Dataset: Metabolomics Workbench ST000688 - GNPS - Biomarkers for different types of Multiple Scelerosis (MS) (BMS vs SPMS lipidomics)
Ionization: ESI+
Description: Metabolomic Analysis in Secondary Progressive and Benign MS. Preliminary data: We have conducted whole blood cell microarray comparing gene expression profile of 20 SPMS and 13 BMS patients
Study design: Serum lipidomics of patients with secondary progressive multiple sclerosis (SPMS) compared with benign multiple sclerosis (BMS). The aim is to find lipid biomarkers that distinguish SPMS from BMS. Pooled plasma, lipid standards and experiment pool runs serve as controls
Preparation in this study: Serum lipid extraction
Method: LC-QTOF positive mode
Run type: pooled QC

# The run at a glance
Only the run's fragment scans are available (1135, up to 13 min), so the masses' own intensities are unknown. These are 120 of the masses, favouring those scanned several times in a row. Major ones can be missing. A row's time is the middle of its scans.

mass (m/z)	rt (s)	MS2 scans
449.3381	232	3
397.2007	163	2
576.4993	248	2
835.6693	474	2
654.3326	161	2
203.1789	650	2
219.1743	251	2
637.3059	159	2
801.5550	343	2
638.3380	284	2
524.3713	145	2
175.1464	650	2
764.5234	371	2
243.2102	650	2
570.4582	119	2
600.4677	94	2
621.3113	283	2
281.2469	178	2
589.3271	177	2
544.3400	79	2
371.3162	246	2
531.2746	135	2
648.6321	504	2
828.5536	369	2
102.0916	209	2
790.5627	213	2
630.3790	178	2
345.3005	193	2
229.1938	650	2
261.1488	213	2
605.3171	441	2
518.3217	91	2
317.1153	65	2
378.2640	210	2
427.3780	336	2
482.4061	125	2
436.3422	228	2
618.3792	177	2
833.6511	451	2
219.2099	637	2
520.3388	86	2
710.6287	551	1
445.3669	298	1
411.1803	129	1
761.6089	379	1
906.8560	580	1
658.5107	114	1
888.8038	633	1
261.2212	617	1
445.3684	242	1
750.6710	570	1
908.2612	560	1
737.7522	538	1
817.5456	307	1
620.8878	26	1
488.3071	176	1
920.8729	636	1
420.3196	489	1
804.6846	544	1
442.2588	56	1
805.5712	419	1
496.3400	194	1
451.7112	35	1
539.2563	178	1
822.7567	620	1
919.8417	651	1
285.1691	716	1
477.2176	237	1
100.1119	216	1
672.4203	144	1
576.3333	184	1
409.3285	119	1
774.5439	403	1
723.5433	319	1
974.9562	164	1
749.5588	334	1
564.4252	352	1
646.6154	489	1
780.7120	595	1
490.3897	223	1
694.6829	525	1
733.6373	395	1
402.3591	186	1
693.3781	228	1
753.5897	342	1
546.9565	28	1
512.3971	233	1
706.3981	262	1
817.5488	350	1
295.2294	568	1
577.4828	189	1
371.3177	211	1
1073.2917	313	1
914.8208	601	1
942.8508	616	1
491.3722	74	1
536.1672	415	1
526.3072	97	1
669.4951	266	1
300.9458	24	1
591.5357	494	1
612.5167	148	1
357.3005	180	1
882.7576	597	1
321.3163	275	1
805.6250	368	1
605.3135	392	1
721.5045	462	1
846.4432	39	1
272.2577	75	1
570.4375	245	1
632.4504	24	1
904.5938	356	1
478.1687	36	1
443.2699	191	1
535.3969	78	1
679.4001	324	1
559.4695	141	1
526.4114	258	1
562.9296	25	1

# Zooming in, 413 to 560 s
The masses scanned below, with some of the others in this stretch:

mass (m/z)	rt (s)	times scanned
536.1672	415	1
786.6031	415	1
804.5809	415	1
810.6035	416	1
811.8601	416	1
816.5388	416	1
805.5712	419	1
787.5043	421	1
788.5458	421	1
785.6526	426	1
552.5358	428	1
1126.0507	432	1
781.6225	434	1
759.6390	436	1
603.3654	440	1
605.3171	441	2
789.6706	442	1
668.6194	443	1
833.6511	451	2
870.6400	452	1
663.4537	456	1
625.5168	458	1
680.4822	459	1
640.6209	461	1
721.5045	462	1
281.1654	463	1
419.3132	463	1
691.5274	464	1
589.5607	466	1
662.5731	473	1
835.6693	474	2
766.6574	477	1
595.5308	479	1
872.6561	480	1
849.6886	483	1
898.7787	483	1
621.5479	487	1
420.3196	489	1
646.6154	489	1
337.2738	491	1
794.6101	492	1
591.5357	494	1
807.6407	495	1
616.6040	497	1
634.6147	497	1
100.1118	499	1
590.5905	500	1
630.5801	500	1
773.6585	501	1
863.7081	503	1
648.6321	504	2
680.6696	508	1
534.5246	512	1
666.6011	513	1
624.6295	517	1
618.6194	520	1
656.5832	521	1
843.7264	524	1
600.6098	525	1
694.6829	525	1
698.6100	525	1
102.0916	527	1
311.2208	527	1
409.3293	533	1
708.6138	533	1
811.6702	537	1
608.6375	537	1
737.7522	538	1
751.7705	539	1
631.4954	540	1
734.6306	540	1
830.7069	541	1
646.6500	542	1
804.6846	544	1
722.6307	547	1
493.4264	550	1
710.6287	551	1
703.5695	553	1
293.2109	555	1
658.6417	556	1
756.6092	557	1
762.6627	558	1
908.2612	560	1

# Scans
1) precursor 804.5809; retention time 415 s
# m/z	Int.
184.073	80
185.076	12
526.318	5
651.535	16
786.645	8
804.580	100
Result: Tentative composition C43H83NO10P+. Estimated probability 0.63.
Annotated peaks:
- m/z 804.580 C43H83NO10P+ precursor
- m/z 184.073 C5H15NO4P+

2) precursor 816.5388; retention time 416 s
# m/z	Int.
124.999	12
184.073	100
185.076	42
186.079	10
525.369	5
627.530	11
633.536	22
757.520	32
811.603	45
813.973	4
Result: Likely formula C43H78NO11P ([M+H]+, ion C43H79NO11P+). Estimated probability 0.73.
Annotated peaks:
- m/z 633.536 C40H74O3P+
- m/z 525.369 C30H54O5P+
- m/z 184.073 C5H15NO4P+
- m/z 124.999 C2H6O4P+

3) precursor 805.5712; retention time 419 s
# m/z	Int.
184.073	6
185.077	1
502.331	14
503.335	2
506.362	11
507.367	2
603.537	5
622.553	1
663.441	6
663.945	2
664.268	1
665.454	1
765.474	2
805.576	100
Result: Tentative composition C42H82N2O10P+. This ion alone may not settle the call. Estimated probability 0.88.
Annotated peaks:
- m/z 805.576 C42H82N2O10P+ precursor
- m/z 622.553 C35H77NO5P+
- m/z 506.362 C26H53NO6P+
- m/z 502.331 C26H49NO6P+
- m/z 184.073 C5H15NO4P+

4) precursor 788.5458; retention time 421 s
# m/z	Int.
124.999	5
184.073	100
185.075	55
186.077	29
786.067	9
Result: Likely the lipid PS 36:2 (C42H78NO10P, [M+H]+). Estimated probability 0.83.
Annotated peaks:
- m/z 184.073 C5H15NO4P+
- m/z 124.999 C2H6O4P+

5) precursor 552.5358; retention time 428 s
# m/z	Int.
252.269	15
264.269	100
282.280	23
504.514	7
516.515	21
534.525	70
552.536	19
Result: Level 3: Cer 18:1;O2/17:0 | C35H69NO3 | [M+H]+. Double-bond positions are not determined.
Annotated peaks:
- m/z 552.536 C35H70NO3+ precursor
- m/z 534.525 C35H68NO2+ (H2O lost)
- m/z 516.515 C35H66NO+ (2 H2O lost)
- m/z 504.514 C34H66NO+ (CH4O2 lost)
- m/z 282.280 C18H36NO+
- m/z 264.269 C18H34N+
- m/z 252.269 C17H34N+

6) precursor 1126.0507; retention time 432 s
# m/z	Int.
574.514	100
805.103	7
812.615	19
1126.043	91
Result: Appears at about the same time as scan 5, and together they fit one molecule, C35H69NO3, as [M+H]+ there and [2M+Na]+ here. So this ion is probably C70H138N2NaO6+.

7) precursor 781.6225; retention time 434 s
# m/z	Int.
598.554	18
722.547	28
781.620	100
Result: Likely formula C43H87N2O6P ([M+Na]+, ion C43H87N2NaO6P+). Estimated probability 0.98.
Annotated peaks:
- m/z 781.620 C43H87N2NaO6P+ precursor
- m/z 722.547 C40H78NNaO6P+ (C3H9N lost)

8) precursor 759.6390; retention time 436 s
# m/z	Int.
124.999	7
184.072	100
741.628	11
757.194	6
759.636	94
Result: Appears at about the same time as scan 7, and together they fit one molecule, C43H87N2O6P, as [M+Na]+ there and [M+H]+ here. [M+H]+ of SM 38:1;O2, C43H87N2O6P (rule-based lipid annotation). Only the total of carbons and double bonds is known.
Annotated peaks:
- m/z 759.636 C43H88N2O6P+ precursor
- m/z 741.628 C43H86N2O5P+ (H2O lost)
- m/z 184.072 C5H15NO4P+
- m/z 124.999 C2H6O4P+

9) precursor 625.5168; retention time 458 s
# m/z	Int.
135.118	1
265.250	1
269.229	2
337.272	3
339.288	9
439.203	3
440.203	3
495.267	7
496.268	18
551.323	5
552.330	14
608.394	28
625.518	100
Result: Tentative composition C41H69O4+.

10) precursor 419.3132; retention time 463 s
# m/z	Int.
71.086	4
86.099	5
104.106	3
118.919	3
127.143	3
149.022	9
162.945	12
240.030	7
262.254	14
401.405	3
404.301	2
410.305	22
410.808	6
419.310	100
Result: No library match. Formula: undetermined. By mass alone: 104.106 C5H14NO+, 71.086 C5H11+.

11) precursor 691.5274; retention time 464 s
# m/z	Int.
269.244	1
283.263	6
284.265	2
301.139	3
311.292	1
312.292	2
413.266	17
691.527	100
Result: Tentative composition C43H72NaO5+.
Annotated peaks:
- m/z 691.527 C43H72NaO5+ precursor
- m/z 311.292 C20H39O2+
- m/z 301.139 C16H22NaO4+
- m/z 283.263 C18H35O2+

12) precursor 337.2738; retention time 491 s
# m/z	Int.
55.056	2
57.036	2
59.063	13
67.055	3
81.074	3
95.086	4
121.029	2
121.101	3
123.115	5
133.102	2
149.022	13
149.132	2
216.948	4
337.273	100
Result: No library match. Formula: undetermined. By mass alone: 149.132 C11H17+, 133.102 C10H13+, 121.101 C9H13+, 95.086 C7H11+, 67.055 C5H7+.

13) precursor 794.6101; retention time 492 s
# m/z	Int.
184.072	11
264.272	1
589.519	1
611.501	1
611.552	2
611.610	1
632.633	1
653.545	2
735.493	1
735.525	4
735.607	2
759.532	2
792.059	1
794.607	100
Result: [M+H]+ of PC O-38:5, C46H84NO7P. Estimated probability 0.96.
Annotated peaks:
- m/z 794.607 C46H85NO7P+ precursor
- m/z 735.525 C43H76O7P+ (C3H9N lost)
- m/z 632.633 C42H82NO2+
- m/z 611.610 C43H79O+
- m/z 589.519 C38H69O4+
- m/z 184.072 C5H15NO4P+

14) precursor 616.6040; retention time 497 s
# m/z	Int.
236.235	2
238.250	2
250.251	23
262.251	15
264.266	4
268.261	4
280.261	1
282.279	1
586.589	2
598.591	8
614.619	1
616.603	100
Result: Ion formula C41H78NO2+; adduct and structure open. Estimated probability 1.00.
Annotated peaks:
- m/z 616.603 C41H78NO2+ precursor
- m/z 598.591 C41H76NO+ (H2O lost)
- m/z 586.589 C40H76NO+ (CH2O lost)
- m/z 282.279 C18H36NO+
- m/z 280.261 C18H34NO+
- m/z 264.266 C18H34N+
- m/z 262.251 C18H32N+
- m/z 250.251 C17H32N+
- m/z 236.235 C16H30N+

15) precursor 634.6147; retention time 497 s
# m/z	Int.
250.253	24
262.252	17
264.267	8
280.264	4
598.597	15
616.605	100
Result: Likely formula C41H79NO3 ([M+H]+, ion C41H80NO3+). Estimated probability 0.98.
Annotated peaks:
- m/z 616.605 C41H78NO2+ (H2O lost)
- m/z 280.264 C18H34NO+
- m/z 264.267 C18H34N+
- m/z 262.252 C18H32N+
- m/z 250.253 C17H32N+

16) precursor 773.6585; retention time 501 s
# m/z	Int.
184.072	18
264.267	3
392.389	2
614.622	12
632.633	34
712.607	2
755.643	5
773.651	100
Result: Ion formula C44H90N2O6P+; adduct and structure open. Estimated probability 1.00.
Annotated peaks:
- m/z 773.651 C44H90N2O6P+ precursor
- m/z 755.643 C44H88N2O5P+ (H2O lost)
- m/z 632.633 C42H82NO2+
- m/z 614.622 C42H80NO+
- m/z 392.389 C26H50NO+
- m/z 264.267 C18H34N+
- m/z 184.072 C5H15NO4P+

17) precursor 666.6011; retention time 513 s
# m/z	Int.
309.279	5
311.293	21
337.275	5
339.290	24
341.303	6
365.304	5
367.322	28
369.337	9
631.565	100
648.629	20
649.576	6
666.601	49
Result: diacylglycerol; DG 38:2; C41H76O5; [M+NH4]+.
Annotated peaks:
- m/z 666.601 C41H80NO5+ precursor
- m/z 649.576 C41H77O5+ (NH3 lost)
- m/z 631.565 C41H75O4+ (H2O + NH3 lost)
- m/z 369.337 C23H45O3+
- m/z 367.322 C23H43O3+
- m/z 365.304 C23H41O3+
- m/z 341.303 C21H41O3+
- m/z 339.290 C21H39O3+
- m/z 337.275 C21H37O3+
- m/z 311.293 C20H39O2+
- m/z 309.279 C20H37O2+

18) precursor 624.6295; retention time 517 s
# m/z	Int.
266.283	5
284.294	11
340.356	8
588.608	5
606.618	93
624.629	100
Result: Lipid Cer 40:0;O2 (C40H81NO3, [M+H]+), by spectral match. Sum composition; the individual chains are not resolved.
Annotated peaks:
- m/z 624.629 C40H82NO3+ precursor
- m/z 606.618 C40H80NO2+ (H2O lost)
- m/z 588.608 C40H78NO+ (2 H2O lost)
- m/z 340.356 C22H46NO+
- m/z 284.294 C18H38NO+
- m/z 266.283 C18H36N+

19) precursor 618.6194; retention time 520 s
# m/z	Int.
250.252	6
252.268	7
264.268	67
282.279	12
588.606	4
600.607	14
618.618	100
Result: Fragments are those of a ceramide. Mass fits Cer 18:1;O2/23:0, C41H81NO3, as [M+H-H2O]+. Double-bond positions are not determined.
Annotated peaks:
- m/z 618.618 C41H80NO2+ precursor
- m/z 600.607 C41H78NO+ (H2O lost)
- m/z 588.606 C40H78NO+ (CH2O lost)
- m/z 282.279 C18H36NO+
- m/z 264.268 C18H34N+
- m/z 252.268 C17H34N+
- m/z 250.252 C17H32N+

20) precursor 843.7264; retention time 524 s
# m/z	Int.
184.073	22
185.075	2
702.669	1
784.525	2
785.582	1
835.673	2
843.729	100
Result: [M+H]+ of SM 44:1;O2, C49H99N2O6P. Estimated probability 0.96.
Annotated peaks:
- m/z 843.729 C49H100N2O6P+ precursor
- m/z 184.073 C5H15NO4P+

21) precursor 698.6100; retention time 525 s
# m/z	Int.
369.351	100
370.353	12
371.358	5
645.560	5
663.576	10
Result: Likely formula C45H76O4 ([M+NH4]+, ion C45H80NO4+). Estimated probability 0.95.
Annotated peaks:
- m/z 645.560 C45H73O2+ (2 H2O + NH3 lost)
- m/z 369.351 C27H45+

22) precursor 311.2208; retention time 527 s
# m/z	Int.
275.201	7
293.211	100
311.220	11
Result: Tentative composition C18H31O4+. This scan alone may not settle the call. Estimated probability 0.72.
Candidates for C18H30O4 [M+H]+, with the chance of each:
- Plymuthipyranone B, CCCCCCCCCC1CC(=O)C(=C(O)CCC)C(=O)O1, p=0.10
- other, p=0.90
Annotated peaks:
- m/z 311.220 C18H31O4+ precursor
- m/z 293.211 C18H29O3+ (H2O lost)
- m/z 275.201 C18H27O2+ (2 H2O lost)

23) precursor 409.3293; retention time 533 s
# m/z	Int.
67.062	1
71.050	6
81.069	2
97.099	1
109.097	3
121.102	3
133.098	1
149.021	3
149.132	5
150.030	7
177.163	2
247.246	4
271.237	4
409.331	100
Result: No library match. Formula candidates: C23H46NaO4+ 0.09. By mass alone: 121.102 C9H13+, 71.050 C4H7O+.

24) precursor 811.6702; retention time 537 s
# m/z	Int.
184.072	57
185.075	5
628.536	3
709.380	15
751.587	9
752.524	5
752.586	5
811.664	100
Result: [M+H]+ of SM 42:3;O2, C47H91N2O6P. Estimated probability 0.92.
Annotated peaks:
- m/z 811.664 C47H92N2O6P+ precursor
- m/z 184.072 C5H15NO4P+

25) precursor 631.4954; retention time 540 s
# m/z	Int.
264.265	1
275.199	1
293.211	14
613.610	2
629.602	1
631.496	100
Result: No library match. Formula candidates: C39H67O6+ 0.27.

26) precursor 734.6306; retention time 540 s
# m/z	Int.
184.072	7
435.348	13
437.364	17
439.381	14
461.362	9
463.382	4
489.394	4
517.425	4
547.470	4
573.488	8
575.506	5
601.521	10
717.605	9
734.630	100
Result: Precursor ion composition C45H84NO6+; no structure assigned.
Annotated peaks:
- m/z 734.630 C45H84NO6+ precursor
- m/z 717.605 C45H81O6+ (NH3 lost)
- m/z 575.506 C37H67O4+
- m/z 573.488 C37H65O4+
- m/z 547.470 C35H63O4+
- m/z 517.425 C33H57O4+
- m/z 489.394 C31H53O4+
- m/z 461.362 C29H49O4+
- m/z 439.381 C27H51O4+
- m/z 437.364 C27H49O4+
- m/z 435.348 C27H47O4+

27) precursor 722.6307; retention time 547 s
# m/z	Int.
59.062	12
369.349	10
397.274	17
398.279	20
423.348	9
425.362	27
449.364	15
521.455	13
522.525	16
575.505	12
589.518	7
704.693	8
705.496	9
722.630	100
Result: Ion formula C44H84NO6+; adduct and structure open. Estimated probability 0.92.
Annotated peaks:
- m/z 722.630 C44H84NO6+ precursor
- m/z 589.518 C38H69O4+
- m/z 575.505 C37H67O4+
- m/z 522.525 C34H68NO2+
- m/z 521.455 C33H61O4+
- m/z 449.364 C28H49O4+
- m/z 425.362 C26H49O4+
- m/z 423.348 C26H47O4+
- m/z 397.274 C26H37O3+
- m/z 369.349 C27H45+

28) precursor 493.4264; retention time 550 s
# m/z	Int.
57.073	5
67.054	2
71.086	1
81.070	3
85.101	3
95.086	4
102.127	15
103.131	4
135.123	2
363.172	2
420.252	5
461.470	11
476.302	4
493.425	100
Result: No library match. Formula: undetermined. By mass alone: 102.127 C6H16N+, 95.086 C7H11+, 85.101 C6H13+, 81.070 C6H9+, 71.086 C5H11+, 67.054 C5H7+.

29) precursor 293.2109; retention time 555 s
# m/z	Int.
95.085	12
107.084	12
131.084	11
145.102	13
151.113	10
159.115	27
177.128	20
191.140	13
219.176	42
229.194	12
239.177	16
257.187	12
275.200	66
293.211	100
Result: Ion formula C18H29O3+; adduct and structure open. Estimated probability 1.00.
Annotated peaks:
- m/z 293.211 C18H29O3+ precursor
- m/z 275.200 C18H27O2+ (H2O lost)
- m/z 239.177 C18H23+ (3 H2O lost)
- m/z 229.194 C17H25+ (CH2O2 + H2O lost)
- m/z 177.128 C12H17O+
- m/z 159.115 C12H15+
- m/z 145.102 C11H13+
- m/z 107.084 C8H11+
- m/z 95.085 C7H11+

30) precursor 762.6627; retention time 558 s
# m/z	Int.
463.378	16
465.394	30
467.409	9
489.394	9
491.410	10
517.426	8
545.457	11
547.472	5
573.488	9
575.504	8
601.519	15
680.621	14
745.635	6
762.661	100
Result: Ion formula C47H88NO6+; adduct and structure open. Estimated probability 1.00.
Annotated peaks:
- m/z 762.661 C47H88NO6+ precursor
- m/z 745.635 C47H85O6+ (NH3 lost)
- m/z 680.621 C42H82NO5+ (C5H6O lost)
- m/z 601.519 C39H69O4+
- m/z 575.504 C37H67O4+
- m/z 573.488 C37H65O4+
- m/z 547.472 C35H63O4+
- m/z 545.457 C35H61O4+
- m/z 517.426 C33H57O4+
- m/z 491.410 C31H55O4+
- m/z 489.394 C31H53O4+
- m/z 467.409 C29H55O4+
- m/z 465.394 C29H53O4+
- m/z 463.378 C29H51O4+

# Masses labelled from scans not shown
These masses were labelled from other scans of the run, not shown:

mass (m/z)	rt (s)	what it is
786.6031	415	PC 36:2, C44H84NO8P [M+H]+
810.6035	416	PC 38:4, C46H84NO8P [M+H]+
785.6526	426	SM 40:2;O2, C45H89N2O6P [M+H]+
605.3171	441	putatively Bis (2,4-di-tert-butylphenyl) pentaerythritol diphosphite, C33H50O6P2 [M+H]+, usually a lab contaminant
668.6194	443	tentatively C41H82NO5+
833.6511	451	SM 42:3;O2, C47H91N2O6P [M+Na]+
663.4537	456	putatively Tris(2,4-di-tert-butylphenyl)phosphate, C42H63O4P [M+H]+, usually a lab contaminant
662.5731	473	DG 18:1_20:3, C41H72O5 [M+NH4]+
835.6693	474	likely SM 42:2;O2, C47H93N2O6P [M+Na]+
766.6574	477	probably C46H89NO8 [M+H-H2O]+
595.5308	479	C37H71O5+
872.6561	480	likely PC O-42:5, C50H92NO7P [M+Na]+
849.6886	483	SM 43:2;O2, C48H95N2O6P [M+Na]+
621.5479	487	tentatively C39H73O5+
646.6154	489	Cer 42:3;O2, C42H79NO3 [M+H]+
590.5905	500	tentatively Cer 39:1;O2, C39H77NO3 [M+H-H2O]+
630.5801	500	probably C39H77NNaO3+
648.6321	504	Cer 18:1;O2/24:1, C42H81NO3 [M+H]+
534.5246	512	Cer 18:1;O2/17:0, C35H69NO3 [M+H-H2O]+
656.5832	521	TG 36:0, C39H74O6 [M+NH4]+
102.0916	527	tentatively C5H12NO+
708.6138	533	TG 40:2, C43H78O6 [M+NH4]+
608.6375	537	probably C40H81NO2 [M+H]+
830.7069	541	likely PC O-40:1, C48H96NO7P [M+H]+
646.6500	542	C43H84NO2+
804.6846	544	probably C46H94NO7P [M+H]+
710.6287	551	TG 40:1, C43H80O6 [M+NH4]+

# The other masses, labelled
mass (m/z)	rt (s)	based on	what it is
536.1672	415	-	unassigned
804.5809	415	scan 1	tentatively C43H83NO10P+
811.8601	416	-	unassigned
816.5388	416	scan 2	probably C43H78NO11P [M+H]+
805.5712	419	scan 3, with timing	probably [M+NH4]+ of the molecule that gives 788.5458 (likely PS 36:2)
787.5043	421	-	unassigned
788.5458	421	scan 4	likely PS 36:2, C42H78NO10P [M+H]+
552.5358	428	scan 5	Cer 18:1;O2/17:0, C35H69NO3 [M+H]+
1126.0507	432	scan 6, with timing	probably [2M+Na]+ of the molecule that gives 552.5358 (Cer 18:1;O2/17:0)
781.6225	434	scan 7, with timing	probably [M+Na]+ of the molecule that gives 759.6390 (SM 38:1;O2)
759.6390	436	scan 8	SM 38:1;O2, C43H87N2O6P [M+H]+
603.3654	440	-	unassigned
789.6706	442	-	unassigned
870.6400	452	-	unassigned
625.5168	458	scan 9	tentatively C41H69O4+
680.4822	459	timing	probably [M+NH4]+ of the molecule that gives 663.4537 (putatively Tris(2,4-di-tert-butylphenyl)phosphate), usually a lab contaminant
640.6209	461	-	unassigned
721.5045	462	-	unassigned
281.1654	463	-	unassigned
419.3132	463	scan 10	unassigned
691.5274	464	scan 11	tentatively C43H72NaO5+
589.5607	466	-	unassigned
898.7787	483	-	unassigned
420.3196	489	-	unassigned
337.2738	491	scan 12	unassigned
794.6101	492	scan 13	PC O-38:5, C46H84NO7P [M+H]+
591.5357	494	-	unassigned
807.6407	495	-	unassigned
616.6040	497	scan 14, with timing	probably [M+H-H2O]+ of the molecule that gives 634.6147 (C41H79NO3)
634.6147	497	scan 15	probably C41H79NO3 [M+H]+
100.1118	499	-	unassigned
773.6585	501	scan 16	C44H90N2O6P+
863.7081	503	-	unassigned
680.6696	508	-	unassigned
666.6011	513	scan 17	DG 38:2, C41H76O5 [M+NH4]+
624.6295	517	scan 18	putatively Cer 40:0;O2, C40H81NO3 [M+H]+
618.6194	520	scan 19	Cer 18:1;O2/23:0, C41H81NO3 [M+H-H2O]+
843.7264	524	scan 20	SM 44:1;O2, C49H99N2O6P [M+H]+
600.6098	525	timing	probably [M+H-2H2O]+ of the molecule that gives 618.6194 (Cer 18:1;O2/23:0)
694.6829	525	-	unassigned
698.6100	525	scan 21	probably C45H76O4 [M+NH4]+
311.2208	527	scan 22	tentatively C18H31O4+
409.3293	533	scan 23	unassigned
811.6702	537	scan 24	SM 42:3;O2, C47H91N2O6P [M+H]+
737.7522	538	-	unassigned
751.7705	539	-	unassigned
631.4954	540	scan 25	unassigned
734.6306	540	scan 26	C45H84NO6+
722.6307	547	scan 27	C44H84NO6+
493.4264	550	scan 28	unassigned
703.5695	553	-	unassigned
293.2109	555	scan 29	C18H29O3+
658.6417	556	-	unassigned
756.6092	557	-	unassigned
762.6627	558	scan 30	C47H88NO6+
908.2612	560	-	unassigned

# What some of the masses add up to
- At 421 s, 2 masses probably come from one molecule, likely PS 36:2 (C42H78NO10P): 788.5458 [M+H]+ and 805.5712 [M+NH4]+.
- At 428 s, 2 masses probably come from one molecule, Cer 18:1;O2/17:0 (C35H69NO3): 552.5358 [M+H]+ and 1126.0507 [2M+Na]+.
- At 436 s, 2 masses probably come from one molecule, SM 38:1;O2 (C43H87N2O6P): 759.6390 [M+H]+ and 781.6225 [M+Na]+.
- At 456 s, 2 masses probably come from one molecule, putatively Tris(2,4-di-tert-butylphenyl)phosphate (C42H63O4P), usually a lab contaminant: 663.4537 [M+H]+ and 680.4822 [M+NH4]+.
- At 497 s, 2 masses probably come from one molecule, C41H79NO3: 634.6147 [M+H]+ and 616.6040 [M+H-H2O]+.
- At 520 s, 2 masses probably come from one molecule, Cer 18:1;O2/23:0 (C41H81NO3): 618.6194 [M+H-H2O]+ and 600.6098 [M+H-2H2O]+.